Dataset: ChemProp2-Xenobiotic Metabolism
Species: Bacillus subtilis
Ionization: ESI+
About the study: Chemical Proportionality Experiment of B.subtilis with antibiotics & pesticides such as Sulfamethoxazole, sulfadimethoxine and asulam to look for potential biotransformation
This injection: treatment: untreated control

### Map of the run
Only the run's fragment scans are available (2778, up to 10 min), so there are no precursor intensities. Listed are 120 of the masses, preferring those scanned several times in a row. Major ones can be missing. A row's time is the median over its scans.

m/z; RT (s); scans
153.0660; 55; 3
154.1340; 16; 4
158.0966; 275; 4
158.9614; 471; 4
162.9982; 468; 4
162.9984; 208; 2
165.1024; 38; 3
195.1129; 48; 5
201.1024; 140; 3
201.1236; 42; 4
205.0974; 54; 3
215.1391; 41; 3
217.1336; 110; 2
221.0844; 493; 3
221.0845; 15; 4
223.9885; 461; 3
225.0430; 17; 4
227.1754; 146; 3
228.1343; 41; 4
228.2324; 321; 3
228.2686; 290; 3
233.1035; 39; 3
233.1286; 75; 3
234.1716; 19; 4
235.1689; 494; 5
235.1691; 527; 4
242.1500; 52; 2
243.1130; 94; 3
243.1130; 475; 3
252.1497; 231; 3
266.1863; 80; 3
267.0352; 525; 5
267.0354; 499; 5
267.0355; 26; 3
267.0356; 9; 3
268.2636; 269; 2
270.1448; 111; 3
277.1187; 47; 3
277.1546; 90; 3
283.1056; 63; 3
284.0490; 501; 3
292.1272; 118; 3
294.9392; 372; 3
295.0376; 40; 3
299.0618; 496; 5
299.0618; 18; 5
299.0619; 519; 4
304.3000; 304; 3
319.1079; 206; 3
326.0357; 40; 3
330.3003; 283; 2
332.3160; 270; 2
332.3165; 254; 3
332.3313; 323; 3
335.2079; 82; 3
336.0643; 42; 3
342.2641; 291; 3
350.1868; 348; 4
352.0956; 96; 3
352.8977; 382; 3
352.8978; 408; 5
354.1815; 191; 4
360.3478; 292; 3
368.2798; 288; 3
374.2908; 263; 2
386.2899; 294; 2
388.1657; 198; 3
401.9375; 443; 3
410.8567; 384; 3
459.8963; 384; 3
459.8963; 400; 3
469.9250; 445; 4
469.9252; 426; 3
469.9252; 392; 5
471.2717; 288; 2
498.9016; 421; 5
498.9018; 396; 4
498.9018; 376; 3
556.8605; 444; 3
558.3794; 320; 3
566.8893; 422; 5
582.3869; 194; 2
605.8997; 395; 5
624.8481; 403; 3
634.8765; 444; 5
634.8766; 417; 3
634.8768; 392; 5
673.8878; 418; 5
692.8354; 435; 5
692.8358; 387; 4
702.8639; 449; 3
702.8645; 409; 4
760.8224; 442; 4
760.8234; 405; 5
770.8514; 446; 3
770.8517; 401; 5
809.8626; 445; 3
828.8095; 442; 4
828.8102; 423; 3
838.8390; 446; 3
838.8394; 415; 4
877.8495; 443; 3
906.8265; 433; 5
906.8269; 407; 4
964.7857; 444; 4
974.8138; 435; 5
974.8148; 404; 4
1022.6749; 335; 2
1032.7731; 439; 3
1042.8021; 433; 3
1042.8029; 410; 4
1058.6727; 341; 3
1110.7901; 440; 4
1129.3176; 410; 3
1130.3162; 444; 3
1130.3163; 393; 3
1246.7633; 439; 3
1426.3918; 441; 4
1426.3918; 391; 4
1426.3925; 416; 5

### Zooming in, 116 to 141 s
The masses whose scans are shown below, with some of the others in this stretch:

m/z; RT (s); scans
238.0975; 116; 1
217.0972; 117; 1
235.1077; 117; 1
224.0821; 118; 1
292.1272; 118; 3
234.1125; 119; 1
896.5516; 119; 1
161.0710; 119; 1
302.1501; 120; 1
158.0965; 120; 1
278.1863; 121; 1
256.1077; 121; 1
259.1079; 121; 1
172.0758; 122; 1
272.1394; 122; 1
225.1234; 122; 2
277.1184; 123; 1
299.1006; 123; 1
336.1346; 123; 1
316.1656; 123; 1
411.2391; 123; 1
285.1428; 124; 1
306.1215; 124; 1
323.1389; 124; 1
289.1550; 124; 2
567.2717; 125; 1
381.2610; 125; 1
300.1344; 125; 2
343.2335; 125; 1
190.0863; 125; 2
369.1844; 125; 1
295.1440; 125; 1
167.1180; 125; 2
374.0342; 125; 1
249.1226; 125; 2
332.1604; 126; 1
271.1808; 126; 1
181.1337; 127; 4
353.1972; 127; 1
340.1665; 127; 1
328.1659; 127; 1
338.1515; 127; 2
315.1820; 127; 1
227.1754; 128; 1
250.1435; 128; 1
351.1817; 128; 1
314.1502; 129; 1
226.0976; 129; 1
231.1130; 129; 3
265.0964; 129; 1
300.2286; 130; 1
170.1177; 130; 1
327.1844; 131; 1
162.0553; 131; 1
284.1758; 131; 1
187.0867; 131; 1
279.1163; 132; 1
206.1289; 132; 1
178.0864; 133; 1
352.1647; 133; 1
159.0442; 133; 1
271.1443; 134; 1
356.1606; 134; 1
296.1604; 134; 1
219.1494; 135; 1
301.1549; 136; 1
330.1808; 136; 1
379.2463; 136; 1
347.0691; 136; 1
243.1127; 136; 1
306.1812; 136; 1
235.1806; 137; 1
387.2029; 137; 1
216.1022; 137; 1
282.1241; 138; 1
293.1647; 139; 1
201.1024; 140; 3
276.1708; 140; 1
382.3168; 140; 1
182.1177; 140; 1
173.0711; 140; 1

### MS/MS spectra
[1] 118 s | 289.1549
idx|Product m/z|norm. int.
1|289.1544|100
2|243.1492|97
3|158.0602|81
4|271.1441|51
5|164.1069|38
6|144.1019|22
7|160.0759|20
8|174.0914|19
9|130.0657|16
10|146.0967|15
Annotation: C16H21N2O3+; most likely C16H20N2O3 as [M+H]+. No structure assigned.
Peak formulas, by exact mass: 130.0657 C9H8N+; 144.1019 C7H14NO2+; 146.0967 C10H12N+; 158.0602 C10H8NO+; 160.0759 C10H10NO+; 164.1069 C10H14NO+; 174.0914 C11H12NO+; 243.1492 C15H19N2O+ loss of CH2O2; 271.1441 C16H19N2O2+ loss of H2O; 289.1544 C16H21N2O3+ (precursor)

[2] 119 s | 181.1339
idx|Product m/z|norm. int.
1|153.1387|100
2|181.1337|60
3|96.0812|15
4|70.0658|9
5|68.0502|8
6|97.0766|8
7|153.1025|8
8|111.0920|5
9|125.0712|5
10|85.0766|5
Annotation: Composition C10H17N2O+; not identified further. Class: Carboxylic acids and derivatives.
Peak formulas, by exact mass: 68.0502 C4H6N+; 70.0658 C4H8N+; 85.0766 C4H9N2+ loss of C6H8O; 96.0812 C6H10N+ loss of C4H7NO; 97.0766 C5H9N2+ loss of C5H8O; 111.0920 C6H11N2+ loss of C4H6O; 125.0712 C6H9N2O+ loss of C4H8; 153.1025 C8H13N2O+ loss of C2H4; 153.1387 C9H17N2+ loss of CO; 181.1337 C10H17N2O+ (precursor)

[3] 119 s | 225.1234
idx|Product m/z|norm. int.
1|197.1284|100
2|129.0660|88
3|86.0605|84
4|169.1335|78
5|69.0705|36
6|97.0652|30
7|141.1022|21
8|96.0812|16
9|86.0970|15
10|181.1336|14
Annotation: Composition C11H17N2O3+; not identified further.
Peak formulas, by exact mass: 69.0705 C5H9+; 86.0605 C4H8NO+; 86.0970 C5H12N+; 96.0812 C6H10N+; 97.0652 C6H9O+; 129.0660 C5H9N2O2+ loss of C6H8O; 141.1022 C7H13N2O+ loss of C4H4O2; 169.1335 C9H17N2O+ loss of C2O2; 181.1336 C10H17N2O+ loss of CO2; 197.1284 C10H17N2O2+ loss of CO

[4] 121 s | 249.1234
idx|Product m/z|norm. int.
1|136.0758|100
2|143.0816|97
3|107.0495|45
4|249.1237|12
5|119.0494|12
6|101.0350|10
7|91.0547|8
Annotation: [M+H]+ of C13H16N2O3; best candidate, uncertain: 5-[(4-hydroxyphenyl)methyl]-3-propylimidazolidine-2,4-dione, CCCN1C(=O)NC(Cc2ccc(O)cc2)C1=O.
Peak formulas, by exact mass: 91.0547 C7H7+; 101.0350 C3H5N2O2+; 107.0495 C7H7O+; 119.0494 C8H7O+; 136.0758 C8H10NO+; 143.0816 C6H11N2O2+; 249.1237 C13H17N2O3+ (precursor)
Ranked candidates for C13H16N2O3 [M+H]+: 5-[(4-hydroxyphenyl)methyl]-3-propylimidazolidine-2,4-dione, CCCN1C(=O)NC(Cc2ccc(O)cc2)C1=O, p=68%; none of these, p=32%

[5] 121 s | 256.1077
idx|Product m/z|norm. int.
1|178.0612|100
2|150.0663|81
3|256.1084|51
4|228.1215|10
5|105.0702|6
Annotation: C14H14N3O2+; most likely C14H13N3O2 as [M+H]+. No structure assigned. A better scan would help confirm this.
Peak formulas, by exact mass: 105.0702 C8H9+; 150.0663 C7H8N3O+; 178.0612 C8H8N3O2+ loss of C6H6; 256.1084 C14H14N3O2+ (precursor)

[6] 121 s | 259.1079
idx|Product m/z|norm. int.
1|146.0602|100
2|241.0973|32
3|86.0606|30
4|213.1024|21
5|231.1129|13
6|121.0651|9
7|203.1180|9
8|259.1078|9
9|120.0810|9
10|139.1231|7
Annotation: Composition C14H15N2O3+; not identified further.
Peak formulas, by exact mass: 86.0606 C4H8NO+; 120.0810 C8H10N+; 121.0651 C8H9O+; 146.0602 C9H8NO+; 203.1180 C12H15N2O+ loss of C2O2; 213.1024 C13H13N2O+ loss of CH2O2; 231.1129 C13H15N2O2+ loss of CO; 241.0973 C14H13N2O2+ loss of H2O; 259.1078 C14H15N2O3+ (precursor)

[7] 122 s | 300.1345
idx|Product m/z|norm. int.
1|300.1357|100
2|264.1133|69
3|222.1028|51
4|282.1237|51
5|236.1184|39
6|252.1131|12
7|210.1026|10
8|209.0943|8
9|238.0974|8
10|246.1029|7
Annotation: C16H18N3O3+; most likely C16H17N3O3 as [M+H]+. No structure assigned.
Peak formulas, by exact mass: 209.0943 C13H11N3+•; 210.1026 C13H12N3+ loss of C3H6O3; 222.1028 C14H12N3+ loss of C2H6O3; 236.1184 C15H14N3+ loss of CH2O2 + H2O; 238.0974 C14H12N3O+ loss of C2H6O2; 246.1029 C16H12N3+ loss of 3 H2O; 252.1131 C15H14N3O+ loss of CH4O2; 264.1133 C16H14N3O+ loss of 2 H2O; 282.1237 C16H16N3O2+ loss of H2O; 300.1357 C16H18N3O3+ (precursor)

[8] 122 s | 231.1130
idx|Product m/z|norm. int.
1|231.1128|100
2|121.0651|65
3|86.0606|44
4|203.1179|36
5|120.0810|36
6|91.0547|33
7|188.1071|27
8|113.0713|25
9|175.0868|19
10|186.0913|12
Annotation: Composition C13H15N2O2+; not identified further.
Peak formulas, by exact mass: 86.0606 C4H8NO+; 91.0547 C7H7+; 113.0713 C5H9N2O+; 120.0810 C8H10N+; 121.0651 C8H9O+; 175.0868 C10H11N2O+ loss of C3H4O; 186.0913 C12H12NO+ loss of CH3NO; 188.1071 C12H14NO+ loss of HNCO; 203.1179 C12H15N2O+ loss of CO; 231.1128 C13H15N2O2+ (precursor)

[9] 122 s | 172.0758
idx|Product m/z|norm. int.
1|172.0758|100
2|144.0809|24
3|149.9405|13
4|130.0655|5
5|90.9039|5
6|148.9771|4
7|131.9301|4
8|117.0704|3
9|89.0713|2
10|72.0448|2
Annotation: Ion formula probably C11H10NO+.
Peak formulas, by exact mass: 72.0448 C3H6NO+; 117.0704 C9H9+ loss of C2HNO; 130.0655 C9H8N+ loss of C2H2O; 144.0809 C10H10N+ loss of CO; 172.0758 C11H10NO+ (precursor)

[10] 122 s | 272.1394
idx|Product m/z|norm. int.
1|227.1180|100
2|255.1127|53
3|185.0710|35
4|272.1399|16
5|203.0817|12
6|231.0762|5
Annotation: Ion formula probably C15H18N3O2+.
Peak formulas, by exact mass: 185.0710 C11H9N2O+ loss of C4H9NO; 203.0817 C11H11N2O2+ loss of C4H7N; 227.1180 C14H15N2O+ loss of CH3NO; 255.1127 C15H15N2O2+ loss of NH3; 272.1399 C15H18N3O2+ (precursor)
Ranked candidates for C15H17N3O2 [M+H]+: O=C(Cc1c[nH]c2ccccc12)NC(=O)C1CCCN1 (in silico), p=19%; none of these, p=81%

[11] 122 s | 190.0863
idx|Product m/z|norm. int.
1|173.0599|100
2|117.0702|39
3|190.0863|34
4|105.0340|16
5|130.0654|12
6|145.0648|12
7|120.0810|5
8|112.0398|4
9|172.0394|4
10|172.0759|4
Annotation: Composition C11H12NO2+; not identified further.
Peak formulas, by exact mass: 105.0340 C7H5O+ loss of C4H7NO; 112.0398 C5H6NO2+ loss of C6H6; 117.0702 C9H9+ loss of C2H3NO2; 120.0810 C8H10N+ loss of C3H2O2; 130.0654 C9H8N+ loss of C2H4O2; 145.0648 C10H9O+ loss of CH3NO; 172.0759 C11H10NO+ loss of H2O; 173.0599 C11H9O2+ loss of NH3; 190.0863 C11H12NO2+ (precursor)

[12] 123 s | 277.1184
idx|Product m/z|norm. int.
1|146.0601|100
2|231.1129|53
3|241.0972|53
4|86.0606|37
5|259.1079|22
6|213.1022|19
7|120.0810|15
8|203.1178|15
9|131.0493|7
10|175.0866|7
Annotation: C14H17N2O4+; most likely C14H16N2O4 as [M+H]+. No structure assigned.
Peak formulas, by exact mass: 86.0606 C4H8NO+; 120.0810 C8H10N+; 131.0493 C9H7O+; 146.0601 C9H8NO+; 175.0866 C10H11N2O+; 203.1178 C12H15N2O+ loss of C2H2O3; 213.1022 C13H13N2O+ loss of CH2O2 + H2O; 231.1129 C13H15N2O2+ loss of CH2O2; 241.0972 C14H13N2O2+ loss of 2 H2O; 259.1079 C14H15N2O3+ loss of H2O
Ranked candidates for C14H16N2O4 [M+H]+: O=C(O)CCCN1C(=O)NC(Cc2ccccc2)C1=O (in silico), p=12%; none of these, p=88%

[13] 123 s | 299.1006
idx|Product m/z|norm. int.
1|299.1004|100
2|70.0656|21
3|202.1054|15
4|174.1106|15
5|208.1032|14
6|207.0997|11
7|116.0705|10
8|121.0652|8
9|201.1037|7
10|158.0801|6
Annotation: Appears at about the same time as scan 12, and the two masses fit one molecule, C14H16N2O4, as [M+H]+ there and [M+Na]+ here. So this ion is probably C14H16N2NaO4+.

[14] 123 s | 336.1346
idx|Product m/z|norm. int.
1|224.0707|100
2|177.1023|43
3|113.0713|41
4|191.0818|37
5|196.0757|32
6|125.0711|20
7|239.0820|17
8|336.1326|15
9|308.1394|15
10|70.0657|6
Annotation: Composition C19H18N3O3+; not identified further.
Peak formulas, by exact mass: 70.0657 C4H8N+; 113.0713 C5H9N2O+; 125.0711 C6H9N2O+; 177.1023 C10H13N2O+; 191.0818 C10H11N2O2+; 196.0757 C13H10NO+; 224.0707 C14H10NO2+; 239.0820 C14H11N2O2+ loss of C5H7NO; 308.1394 C18H18N3O2+ loss of CO; 336.1326 C19H18N3O3+ (precursor)

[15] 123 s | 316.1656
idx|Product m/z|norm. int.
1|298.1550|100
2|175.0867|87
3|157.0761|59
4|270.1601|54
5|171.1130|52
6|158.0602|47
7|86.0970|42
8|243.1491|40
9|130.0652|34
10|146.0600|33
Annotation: Level 2: C17H21N3O3 | [M+H]+ | c12ccccc1C1(O)CC3C(=O)NC(CC(C)C)C(=O)N3C1N2 A positional isomer or stereoisomer could give the same spectrum.
Peak formulas, by exact mass: 86.0970 C5H12N+; 130.0652 C9H8N+; 146.0600 C9H8NO+; 157.0761 C10H9N2+; 158.0602 C10H8NO+; 171.1130 C8H15N2O2+; 175.0867 C10H11N2O+; 243.1491 C15H19N2O+ loss of C2H3NO2; 270.1601 C16H20N3O+ loss of CH2O2; 298.1550 C17H20N3O2+ loss of H2O

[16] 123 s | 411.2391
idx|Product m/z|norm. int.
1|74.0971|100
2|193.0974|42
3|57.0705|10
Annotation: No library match. Ranked ion formulas (unconfirmed): C23H31N4O3+, score 0.77. The first would be C23H30N4O3 as [M+H]+. Under C23H31N4O3+: peaks explained: 193.0974 C10H13N2O2+, 74.0971 C4H12N+, 57.0705 C4H9+.

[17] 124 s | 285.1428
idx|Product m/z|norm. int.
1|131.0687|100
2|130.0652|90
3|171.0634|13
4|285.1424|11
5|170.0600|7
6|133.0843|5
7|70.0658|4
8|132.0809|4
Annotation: [M+H]+ of C16H17N3O2: cyclo(L-Trp-L-Pro), O=C1NC(Cc2c[nH]c3ccccc23)C(=O)N2CCCC12, or an isomer much like it. Class: Carboxylic acids and derivatives. What was isolated is the M+1 isotope of that ion.

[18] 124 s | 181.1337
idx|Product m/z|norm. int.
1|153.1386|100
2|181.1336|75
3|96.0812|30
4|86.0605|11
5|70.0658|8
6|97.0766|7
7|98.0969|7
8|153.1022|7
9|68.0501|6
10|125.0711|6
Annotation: Composition C10H17N2O+; not identified further.
Peak formulas, by exact mass: 68.0501 C4H6N+; 70.0658 C4H8N+; 86.0605 C4H8NO+ loss of C6H9N; 96.0812 C6H10N+ loss of C4H7NO; 97.0766 C5H9N2+ loss of C5H8O; 98.0969 C6H12N+ loss of C4H5NO; 125.0711 C6H9N2O+ loss of C4H8; 153.1022 C8H13N2O+ loss of C2H4; 153.1386 C9H17N2+ loss of CO; 181.1336 C10H17N2O+ (precursor)

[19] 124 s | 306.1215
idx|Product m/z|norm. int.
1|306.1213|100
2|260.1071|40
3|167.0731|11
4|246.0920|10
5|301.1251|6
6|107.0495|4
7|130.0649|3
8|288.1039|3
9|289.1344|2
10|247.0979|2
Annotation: Composition C16H17N3NaO2+; not identified further. Another ion of the same compound would help confirm this.

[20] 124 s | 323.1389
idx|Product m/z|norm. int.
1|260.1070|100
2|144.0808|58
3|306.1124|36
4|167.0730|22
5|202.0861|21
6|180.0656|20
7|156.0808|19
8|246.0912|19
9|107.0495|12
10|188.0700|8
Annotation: C19H19N2O3+; most likely C19H18N2O3 as [M+H]+. No structure assigned.
Peak formulas, by exact mass: 107.0495 C7H7O+; 144.0808 C10H10N+; 156.0808 C11H10N+; 167.0730 C12H9N+•; 180.0656 C9H10NO3+; 202.0861 C12H12NO2+; 246.0912 C17H12NO+ loss of C2H7NO2; 260.1070 C18H14NO+ loss of CH5NO2; 306.1124 C19H16NO3+ loss of NH3

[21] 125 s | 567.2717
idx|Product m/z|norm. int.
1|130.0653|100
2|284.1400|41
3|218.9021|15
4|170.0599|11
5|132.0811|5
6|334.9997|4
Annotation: Composition C32H35N6O4+; not identified further.
Peak formulas, by exact mass: 130.0653 C9H8N+; 132.0811 C9H10N+; 170.0599 C11H8NO+; 284.1400 C16H18N3O2+

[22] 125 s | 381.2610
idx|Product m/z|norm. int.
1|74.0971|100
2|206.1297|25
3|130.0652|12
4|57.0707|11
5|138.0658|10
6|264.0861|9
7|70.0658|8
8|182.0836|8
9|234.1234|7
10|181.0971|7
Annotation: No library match. Formula: undetermined. Low-mass fragments fit 130.0652 C9H8N+, 74.0971 C4H12N+.

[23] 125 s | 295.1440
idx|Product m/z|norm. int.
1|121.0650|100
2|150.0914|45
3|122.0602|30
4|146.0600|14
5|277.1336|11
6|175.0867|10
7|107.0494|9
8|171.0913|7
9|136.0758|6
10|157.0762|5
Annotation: C18H19N2O2+; most likely C18H18N2O2 as [M+H]+. No structure assigned.
Peak formulas, by exact mass: 107.0494 C7H7O+; 121.0650 C8H9O+; 122.0602 C7H8NO+; 136.0758 C8H10NO+; 146.0600 C9H8NO+; 150.0914 C9H12NO+; 157.0762 C10H9N2+; 171.0913 C11H11N2+; 175.0867 C10H11N2O+; 277.1336 C18H17N2O+ loss of H2O
Ranked candidates for C18H18N2O2 [M+H]+: O=C(CNCCc1ccc(O)cc1)c1c[nH]c2ccccc12 (in silico), p=22%; none of these, p=78%

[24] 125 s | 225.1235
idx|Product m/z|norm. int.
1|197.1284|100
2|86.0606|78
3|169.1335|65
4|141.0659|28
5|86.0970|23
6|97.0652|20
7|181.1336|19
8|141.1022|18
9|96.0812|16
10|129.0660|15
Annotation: Composition C11H17N2O3+; not identified further.
Peak formulas, by exact mass: 86.0606 C4H8NO+; 86.0970 C5H12N+; 96.0812 C6H10N+; 97.0652 C6H9O+; 129.0660 C5H9N2O2+ loss of C6H8O; 141.0659 C6H9N2O2+ loss of C5H8O; 141.1022 C7H13N2O+ loss of C4H4O2; 169.1335 C9H17N2O+ loss of C2O2; 181.1336 C10H17N2O+ loss of CO2; 197.1284 C10H17N2O2+ loss of CO

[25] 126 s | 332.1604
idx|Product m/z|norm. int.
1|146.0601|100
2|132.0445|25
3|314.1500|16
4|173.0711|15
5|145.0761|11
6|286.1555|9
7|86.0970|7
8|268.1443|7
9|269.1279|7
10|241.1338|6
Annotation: C17H22N3O4+; most likely C17H21N3O4 as [M+H]+. No structure assigned.
Peak formulas, by exact mass: 86.0970 C5H12N+; 132.0445 C8H6NO+; 145.0761 C9H9N2+; 146.0601 C9H8NO+; 173.0711 C10H9N2O+; 241.1338 C15H17N2O+ loss of C2H5NO3; 268.1443 C16H18N3O+ loss of CH2O2 + H2O; 286.1555 C16H20N3O2+ loss of CH2O2; 314.1500 C17H20N3O3+ loss of H2O
Ranked candidates for C17H21N3O4 [M+H]+: CC(C)CC1NC(=O)C2CC3(O)c4ccccc4NC3ON2C1=O (in silico), p=6%; CC(C)CC1NC(=O)C2(O)CC3(O)c4ccccc4NC3N2C1=O (in silico), p=5%; none of these, p=89%

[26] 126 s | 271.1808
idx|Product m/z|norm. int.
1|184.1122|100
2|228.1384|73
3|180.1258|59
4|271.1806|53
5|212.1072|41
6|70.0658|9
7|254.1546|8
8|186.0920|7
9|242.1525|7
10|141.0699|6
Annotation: Ion formula probably C17H23N2O+.
Peak formulas, by exact mass: 70.0658 C4H8N+; 141.0699 C11H9+; 180.1258 C10H16N2O+•; 184.1122 C13H14N+ loss of C4H9NO; 186.0920 C12H12NO+ loss of C5H11N; 212.1072 C14H14NO+ loss of C3H9N; 228.1384 C15H18NO+ loss of C2H5N; 254.1546 C17H20NO+ loss of NH3; 271.1806 C17H23N2O+ (precursor)

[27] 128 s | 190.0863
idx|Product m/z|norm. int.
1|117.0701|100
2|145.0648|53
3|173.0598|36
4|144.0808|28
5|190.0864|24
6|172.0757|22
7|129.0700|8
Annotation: C11H12NO2+; most likely C11H11NO2 as [M+H]+. No structure assigned.
Peak formulas, by exact mass: 117.0701 C9H9+ loss of C2H3NO2; 129.0700 C10H9+ loss of CH3NO2; 144.0808 C10H10N+ loss of CH2O2; 145.0648 C10H9O+ loss of CH3NO; 172.0757 C11H10NO+ loss of H2O; 173.0598 C11H9O2+ loss of NH3; 190.0864 C11H12NO2+ (precursor)

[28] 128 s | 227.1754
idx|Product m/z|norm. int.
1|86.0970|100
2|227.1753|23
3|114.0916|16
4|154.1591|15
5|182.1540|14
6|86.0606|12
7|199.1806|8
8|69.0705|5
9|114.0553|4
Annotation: Composition C12H23N2O2+; not identified further.
Peak formulas, by exact mass: 69.0705 C5H9+; 86.0606 C4H8NO+; 86.0970 C5H12N+; 114.0553 C5H8NO2+; 114.0916 C6H12NO+; 154.1591 C10H20N+ loss of C2H3NO2; 182.1540 C11H20NO+ loss of CH3NO; 199.1806 C11H23N2O+ loss of CO; 227.1753 C12H23N2O2+ (precursor)

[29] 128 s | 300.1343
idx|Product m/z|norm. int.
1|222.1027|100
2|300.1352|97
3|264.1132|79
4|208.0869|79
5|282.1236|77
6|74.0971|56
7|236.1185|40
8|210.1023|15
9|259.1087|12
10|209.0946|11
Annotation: C16H18N3O3+; most likely C16H17N3O3 as [M+H]+. No structure assigned.
Peak formulas, by exact mass: 74.0971 C4H12N+; 208.0869 C13H10N3+ loss of C3H8O3; 209.0946 C13H11N3+•; 210.1023 C13H12N3+ loss of C3H6O3; 222.1027 C14H12N3+ loss of C2H6O3; 236.1185 C15H14N3+ loss of CH2O2 + H2O; 259.1087 C14H15N2O3+ loss of C2H3N; 264.1132 C16H14N3O+ loss of 2 H2O; 282.1236 C16H16N3O2+ loss of H2O; 300.1352 C16H18N3O3+ (precursor)

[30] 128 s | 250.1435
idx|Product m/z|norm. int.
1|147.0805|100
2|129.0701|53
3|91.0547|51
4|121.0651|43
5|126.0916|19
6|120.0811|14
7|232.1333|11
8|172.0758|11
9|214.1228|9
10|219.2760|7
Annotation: Composition C14H20NO3+; not identified further.
Peak formulas, by exact mass: 91.0547 C7H7+; 120.0811 C8H10N+; 121.0651 C8H9O+; 126.0916 C7H12NO+; 129.0701 C10H9+; 147.0805 C10H11O+; 172.0758 C11H10NO+; 214.1228 C14H16NO+ loss of 2 H2O; 232.1333 C14H18NO2+ loss of H2O

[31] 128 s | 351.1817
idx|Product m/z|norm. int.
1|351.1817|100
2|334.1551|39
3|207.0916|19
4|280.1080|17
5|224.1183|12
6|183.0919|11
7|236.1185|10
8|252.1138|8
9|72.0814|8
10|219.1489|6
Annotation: Ion formula probably C20H23N4O2+.
Peak formulas, by exact mass: 72.0814 C4H10N+; 183.0919 C12H11N2+; 207.0916 C14H11N2+; 219.1489 C13H19N2O+; 224.1183 C14H14N3+; 236.1185 C15H14N3+; 252.1138 C15H14N3O+ loss of C5H9NO; 280.1080 C16H14N3O2+ loss of C4H9N; 334.1551 C20H20N3O2+ loss of NH3; 351.1817 C20H23N4O2+ (precursor)

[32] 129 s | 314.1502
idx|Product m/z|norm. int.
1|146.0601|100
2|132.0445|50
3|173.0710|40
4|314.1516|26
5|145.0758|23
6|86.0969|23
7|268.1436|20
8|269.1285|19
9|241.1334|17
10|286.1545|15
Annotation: Elutes with scan 25, and the two masses fit one molecule, C17H21N3O4, as [M+H]+ there and [M+H-H2O]+ here. So this ion is probably C17H20N3O3+.
Peak formulas, by exact mass: 86.0969 C5H12N+; 132.0445 C8H6NO+; 145.0758 C9H9N2+; 146.0601 C9H8NO+; 173.0710 C10H9N2O+; 241.1334 C15H17N2O+ loss of C2H3NO2; 269.1285 C16H17N2O2+ loss of CH3NO; 314.1516 C17H20N3O3+ (precursor)

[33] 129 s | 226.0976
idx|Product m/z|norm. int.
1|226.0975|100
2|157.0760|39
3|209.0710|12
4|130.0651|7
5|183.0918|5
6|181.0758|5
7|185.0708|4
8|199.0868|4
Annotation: C13H12N3O+; most likely C13H11N3O as [M+H]+. No structure assigned.
Peak formulas, by exact mass: 130.0651 C9H8N+ loss of C4H4N2O; 157.0760 C10H9N2+ loss of C3H3NO; 181.0758 C12H9N2+ loss of CH3NO; 183.0918 C12H11N2+ loss of HNCO; 185.0708 C11H9N2O+ loss of C2H3N; 199.0868 C12H11N2O+ loss of HCN; 209.0710 C13H9N2O+ loss of NH3; 226.0975 C13H12N3O+ (precursor)
Ranked candidates for C13H11N3O [M+H]+: 5-[(Z)-indol-3-ylidenemethyl]-2-methyl-1H-imidazol-4-ol, Cc1nc(O)c(C=C2C=Nc3ccccc32)[nH]1, p=48%; 5-(indol-2-ylidenemethyl)-2-methyl-1H-imidazol-4-ol, Cc1nc(O)c(C=C2C=c3ccccc3=N2)[nH]1, p=17%; none of these, p=35%

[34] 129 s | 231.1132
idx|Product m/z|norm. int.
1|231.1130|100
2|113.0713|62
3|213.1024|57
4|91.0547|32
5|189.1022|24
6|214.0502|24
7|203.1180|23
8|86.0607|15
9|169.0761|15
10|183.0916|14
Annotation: Composition C13H15N2O2+; not identified further.
Peak formulas, by exact mass: 86.0607 C4H8NO+; 91.0547 C7H7+; 113.0713 C5H9N2O+; 169.0761 C11H9N2+ loss of C2H6O2; 183.0916 C12H11N2+ loss of CH4O2; 189.1022 C11H13N2O+ loss of C2H2O; 203.1180 C12H15N2O+ loss of CO; 213.1024 C13H13N2O+ loss of H2O; 231.1130 C13H15N2O2+ (precursor)

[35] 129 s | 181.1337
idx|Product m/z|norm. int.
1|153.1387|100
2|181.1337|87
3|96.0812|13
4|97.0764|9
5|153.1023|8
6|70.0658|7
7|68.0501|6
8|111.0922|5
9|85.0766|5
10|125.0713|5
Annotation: Composition C10H17N2O+; not identified further.
Peak formulas, by exact mass: 68.0501 C4H6N+; 70.0658 C4H8N+; 85.0766 C4H9N2+ loss of C6H8O; 96.0812 C6H10N+ loss of C4H7NO; 97.0764 C5H9N2+ loss of C5H8O; 111.0922 C6H11N2+ loss of C4H6O; 125.0713 C6H9N2O+ loss of C4H8; 153.1023 C8H13N2O+ loss of C2H4; 153.1387 C9H17N2+ loss of CO; 181.1337 C10H17N2O+ (precursor)

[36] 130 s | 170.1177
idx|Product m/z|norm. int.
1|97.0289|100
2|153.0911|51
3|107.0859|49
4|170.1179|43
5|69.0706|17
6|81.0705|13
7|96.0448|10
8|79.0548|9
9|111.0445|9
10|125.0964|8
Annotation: Composition C9H16NO2+; not identified further.
Peak formulas, by exact mass: 69.0706 C5H9+; 79.0548 C6H7+ loss of C3H9NO2; 81.0705 C6H9+ loss of C3H7NO2; 96.0448 C5H6NO+ loss of C4H10O; 97.0289 C5H5O2+ loss of C4H11N; 107.0859 C8H11+ loss of CH5NO2; 111.0445 C6H7O2+ loss of C3H9N; 125.0964 C8H13O+ loss of CH3NO; 153.0911 C9H13O2+ loss of NH3; 170.1179 C9H16NO2+ (precursor)

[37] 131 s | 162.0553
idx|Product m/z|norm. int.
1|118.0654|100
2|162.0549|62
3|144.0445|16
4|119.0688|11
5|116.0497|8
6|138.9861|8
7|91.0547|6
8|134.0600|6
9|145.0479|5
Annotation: [M+H]+ of Indole-3-carboxylic acid (C9H7NO2); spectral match. O=C(O)c1c[nH]c2ccccc12.
Peak formulas, by exact mass: 91.0547 C7H7+ loss of C2HNO2; 116.0497 C8H6N+ loss of CH2O2; 118.0654 C8H8N+ loss of CO2; 134.0600 C8H8NO+ loss of CO; 144.0445 C9H6NO+ loss of H2O; 162.0549 C9H8NO2+ (precursor)

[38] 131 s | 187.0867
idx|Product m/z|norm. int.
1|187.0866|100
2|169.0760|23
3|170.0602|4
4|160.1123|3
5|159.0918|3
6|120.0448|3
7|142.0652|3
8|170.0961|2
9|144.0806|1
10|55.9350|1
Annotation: C11H11N2O+; most likely C11H10N2O as [M+H]+. No structure assigned.
Peak formulas, by exact mass: 120.0448 C7H6NO+ loss of C4H5N; 142.0652 C10H8N+ loss of CH3NO; 144.0806 C10H10N+ loss of HNCO; 159.0918 C10H11N2+ loss of CO; 169.0760 C11H9N2+ loss of H2O; 170.0602 C11H8NO+ loss of NH3; 187.0866 C11H11N2O+ (precursor)

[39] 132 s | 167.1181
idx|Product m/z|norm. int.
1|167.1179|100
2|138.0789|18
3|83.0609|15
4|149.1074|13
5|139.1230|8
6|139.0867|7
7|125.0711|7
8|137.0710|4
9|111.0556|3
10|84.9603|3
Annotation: C9H15N2O+; most likely C9H14N2O as [M+H]+. No structure assigned.
Peak formulas, by exact mass: 83.0609 C4H7N2+ loss of C5H8O; 111.0556 C5H7N2O+ loss of C4H8; 125.0711 C6H9N2O+ loss of C3H6; 137.0710 C7H9N2O+ loss of C2H6; 138.0789 C7H10N2O+•; 139.0867 C7H11N2O+ loss of C2H4; 139.1230 C8H15N2+ loss of CO; 149.1074 C9H13N2+ loss of H2O; 167.1179 C9H15N2O+ (precursor)
Ranked candidates for C9H14N2O [M+H]+: CCC(C)c1nccnc1OC, p=25%; CCC(C)c1cnc(C)c(O)n1 (in silico), p=3%; CCC(C)c1ncc(C)[nH]c1=O (in silico), p=3%; none of these, p=69%

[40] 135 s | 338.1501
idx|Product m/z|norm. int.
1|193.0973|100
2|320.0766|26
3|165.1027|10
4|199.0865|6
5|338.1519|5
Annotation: Composition C19H20N3O3+; not identified further.
Peak formulas, by exact mass: 165.1027 C9H13N2O+; 193.0973 C10H13N2O2+; 199.0865 C12H11N2O+; 338.1519 C19H20N3O3+ (precursor)

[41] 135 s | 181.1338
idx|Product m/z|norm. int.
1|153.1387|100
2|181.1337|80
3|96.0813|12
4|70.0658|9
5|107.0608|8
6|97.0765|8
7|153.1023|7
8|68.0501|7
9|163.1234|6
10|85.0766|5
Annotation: Composition C10H17N2O+; not identified further. Class: Carboxylic acids and derivatives.
Peak formulas, by exact mass: 68.0501 C4H6N+; 70.0658 C4H8N+; 85.0766 C4H9N2+ loss of C6H8O; 96.0813 C6H10N+ loss of C4H7NO; 97.0765 C5H9N2+ loss of C5H8O; 107.0608 C6H7N2+ loss of C4H10O; 153.1023 C8H13N2O+ loss of C2H4; 153.1387 C9H17N2+ loss of CO; 163.1234 C10H15N2+ loss of H2O; 181.1337 C10H17N2O+ (precursor)

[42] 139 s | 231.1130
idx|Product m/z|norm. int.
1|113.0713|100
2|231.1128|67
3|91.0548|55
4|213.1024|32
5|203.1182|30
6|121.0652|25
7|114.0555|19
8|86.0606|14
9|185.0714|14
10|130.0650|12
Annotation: Composition C13H15N2O2+; not identified further.
Peak formulas, by exact mass: 86.0606 C4H8NO+; 91.0548 C7H7+; 113.0713 C5H9N2O+; 114.0555 C5H8NO2+; 121.0652 C8H9O+; 130.0650 C9H8N+; 185.0714 C11H9N2O+ loss of C2H6O; 203.1182 C12H15N2O+ loss of CO; 213.1024 C13H13N2O+ loss of H2O; 231.1128 C13H15N2O2+ (precursor)

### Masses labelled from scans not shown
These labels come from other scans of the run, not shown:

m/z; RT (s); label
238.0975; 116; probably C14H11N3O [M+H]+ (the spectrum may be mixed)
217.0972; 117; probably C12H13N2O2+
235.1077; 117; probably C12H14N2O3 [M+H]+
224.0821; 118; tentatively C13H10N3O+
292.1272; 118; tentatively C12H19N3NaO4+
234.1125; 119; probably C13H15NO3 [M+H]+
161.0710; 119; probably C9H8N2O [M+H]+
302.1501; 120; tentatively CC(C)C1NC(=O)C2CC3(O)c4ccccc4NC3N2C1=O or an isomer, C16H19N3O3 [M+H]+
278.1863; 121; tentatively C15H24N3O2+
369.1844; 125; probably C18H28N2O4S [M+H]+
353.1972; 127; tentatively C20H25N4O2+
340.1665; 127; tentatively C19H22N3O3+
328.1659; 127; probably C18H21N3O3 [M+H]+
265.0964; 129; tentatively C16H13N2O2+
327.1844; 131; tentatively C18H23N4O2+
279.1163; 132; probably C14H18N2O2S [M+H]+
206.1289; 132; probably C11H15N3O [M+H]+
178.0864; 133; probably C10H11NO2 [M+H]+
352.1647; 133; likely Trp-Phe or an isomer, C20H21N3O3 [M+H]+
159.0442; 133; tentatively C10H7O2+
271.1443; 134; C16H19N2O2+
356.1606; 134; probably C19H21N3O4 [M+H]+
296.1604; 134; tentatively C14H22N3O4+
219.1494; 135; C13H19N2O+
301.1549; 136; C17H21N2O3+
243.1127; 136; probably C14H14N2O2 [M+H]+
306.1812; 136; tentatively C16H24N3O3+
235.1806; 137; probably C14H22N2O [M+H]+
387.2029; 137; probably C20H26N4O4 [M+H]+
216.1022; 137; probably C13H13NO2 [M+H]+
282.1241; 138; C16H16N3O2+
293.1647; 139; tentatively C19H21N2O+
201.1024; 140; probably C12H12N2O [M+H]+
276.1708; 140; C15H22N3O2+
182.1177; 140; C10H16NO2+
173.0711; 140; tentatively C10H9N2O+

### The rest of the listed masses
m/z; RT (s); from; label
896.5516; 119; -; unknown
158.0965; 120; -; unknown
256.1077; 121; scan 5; probably C14H13N3O2 [M+H]+
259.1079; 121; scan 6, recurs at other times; C14H15N2O3+ (perhaps background, or a peak's tail)
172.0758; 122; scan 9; tentatively C11H10NO+
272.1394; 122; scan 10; tentatively C15H18N3O2+
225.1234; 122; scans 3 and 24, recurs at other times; C11H17N2O3+ (perhaps background, or a peak's tail)
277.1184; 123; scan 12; probably C14H16N2O4 [M+H]+
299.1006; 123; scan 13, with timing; probably [M+Na]+ of the molecule that gives 277.1184 (C14H16N2O4)
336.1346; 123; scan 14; C19H18N3O3+
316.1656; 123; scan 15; putatively CC(C)CC1NC(=O)C2CC3(O)c4ccccc4NC3N2C1=O or an isomer, C17H21N3O3 [M+H]+
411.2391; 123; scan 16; unknown
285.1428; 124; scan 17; perhaps an isotope peak of C16H18N3O2+
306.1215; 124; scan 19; probably C16H17N3NaO2+
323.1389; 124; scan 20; probably C19H18N2O3 [M+H]+
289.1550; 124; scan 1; probably C16H20N2O3 [M+H]+
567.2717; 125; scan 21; C32H35N6O4+
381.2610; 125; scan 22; unknown
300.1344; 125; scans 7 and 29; probably C16H17N3O3 [M+H]+
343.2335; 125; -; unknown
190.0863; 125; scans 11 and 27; probably C11H11NO2 [M+H]+
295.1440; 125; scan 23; probably C18H18N2O2 [M+H]+
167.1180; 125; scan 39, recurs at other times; probably C9H14N2O [M+H]+ (perhaps background, or a peak's tail)
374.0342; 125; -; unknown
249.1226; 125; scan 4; tentatively 5-[(4-hydroxyphenyl)methyl]-3-propylimidazolidine-2,4-dione, C13H16N2O3 [M+H]+
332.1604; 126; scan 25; probably C17H21N3O4 [M+H]+
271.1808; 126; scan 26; tentatively C17H23N2O+
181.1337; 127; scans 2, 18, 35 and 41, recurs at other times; C10H17N2O+ (perhaps background, or a peak's tail)
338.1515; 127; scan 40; C19H20N3O3+
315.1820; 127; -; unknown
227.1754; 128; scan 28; C12H23N2O2+
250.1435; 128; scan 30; C14H20NO3+
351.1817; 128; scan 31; tentatively C20H23N4O2+
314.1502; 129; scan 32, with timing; probably [M+H-H2O]+ of the molecule that gives 332.1604 (C17H21N3O4)
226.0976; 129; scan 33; probably C13H11N3O [M+H]+
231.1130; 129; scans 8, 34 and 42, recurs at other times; C13H15N2O2+ (perhaps background, or a peak's tail)
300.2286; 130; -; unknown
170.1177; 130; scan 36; C9H16NO2+
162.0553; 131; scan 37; putatively Indole-3-carboxylic acid, C9H7NO2 [M+H]+
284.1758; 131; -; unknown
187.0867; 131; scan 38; probably C11H10N2O [M+H]+
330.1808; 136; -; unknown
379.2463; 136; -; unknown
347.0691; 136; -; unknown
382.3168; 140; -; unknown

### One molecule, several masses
- At 123 s, 2 masses probably come from one molecule, C14H16N2O4: 277.1184 [M+H]+ and 299.1006 [M+Na]+.
- At 126 s, 2 masses probably come from one molecule, C17H21N3O4: 332.1604 [M+H]+ and 314.1502 [M+H-H2O]+.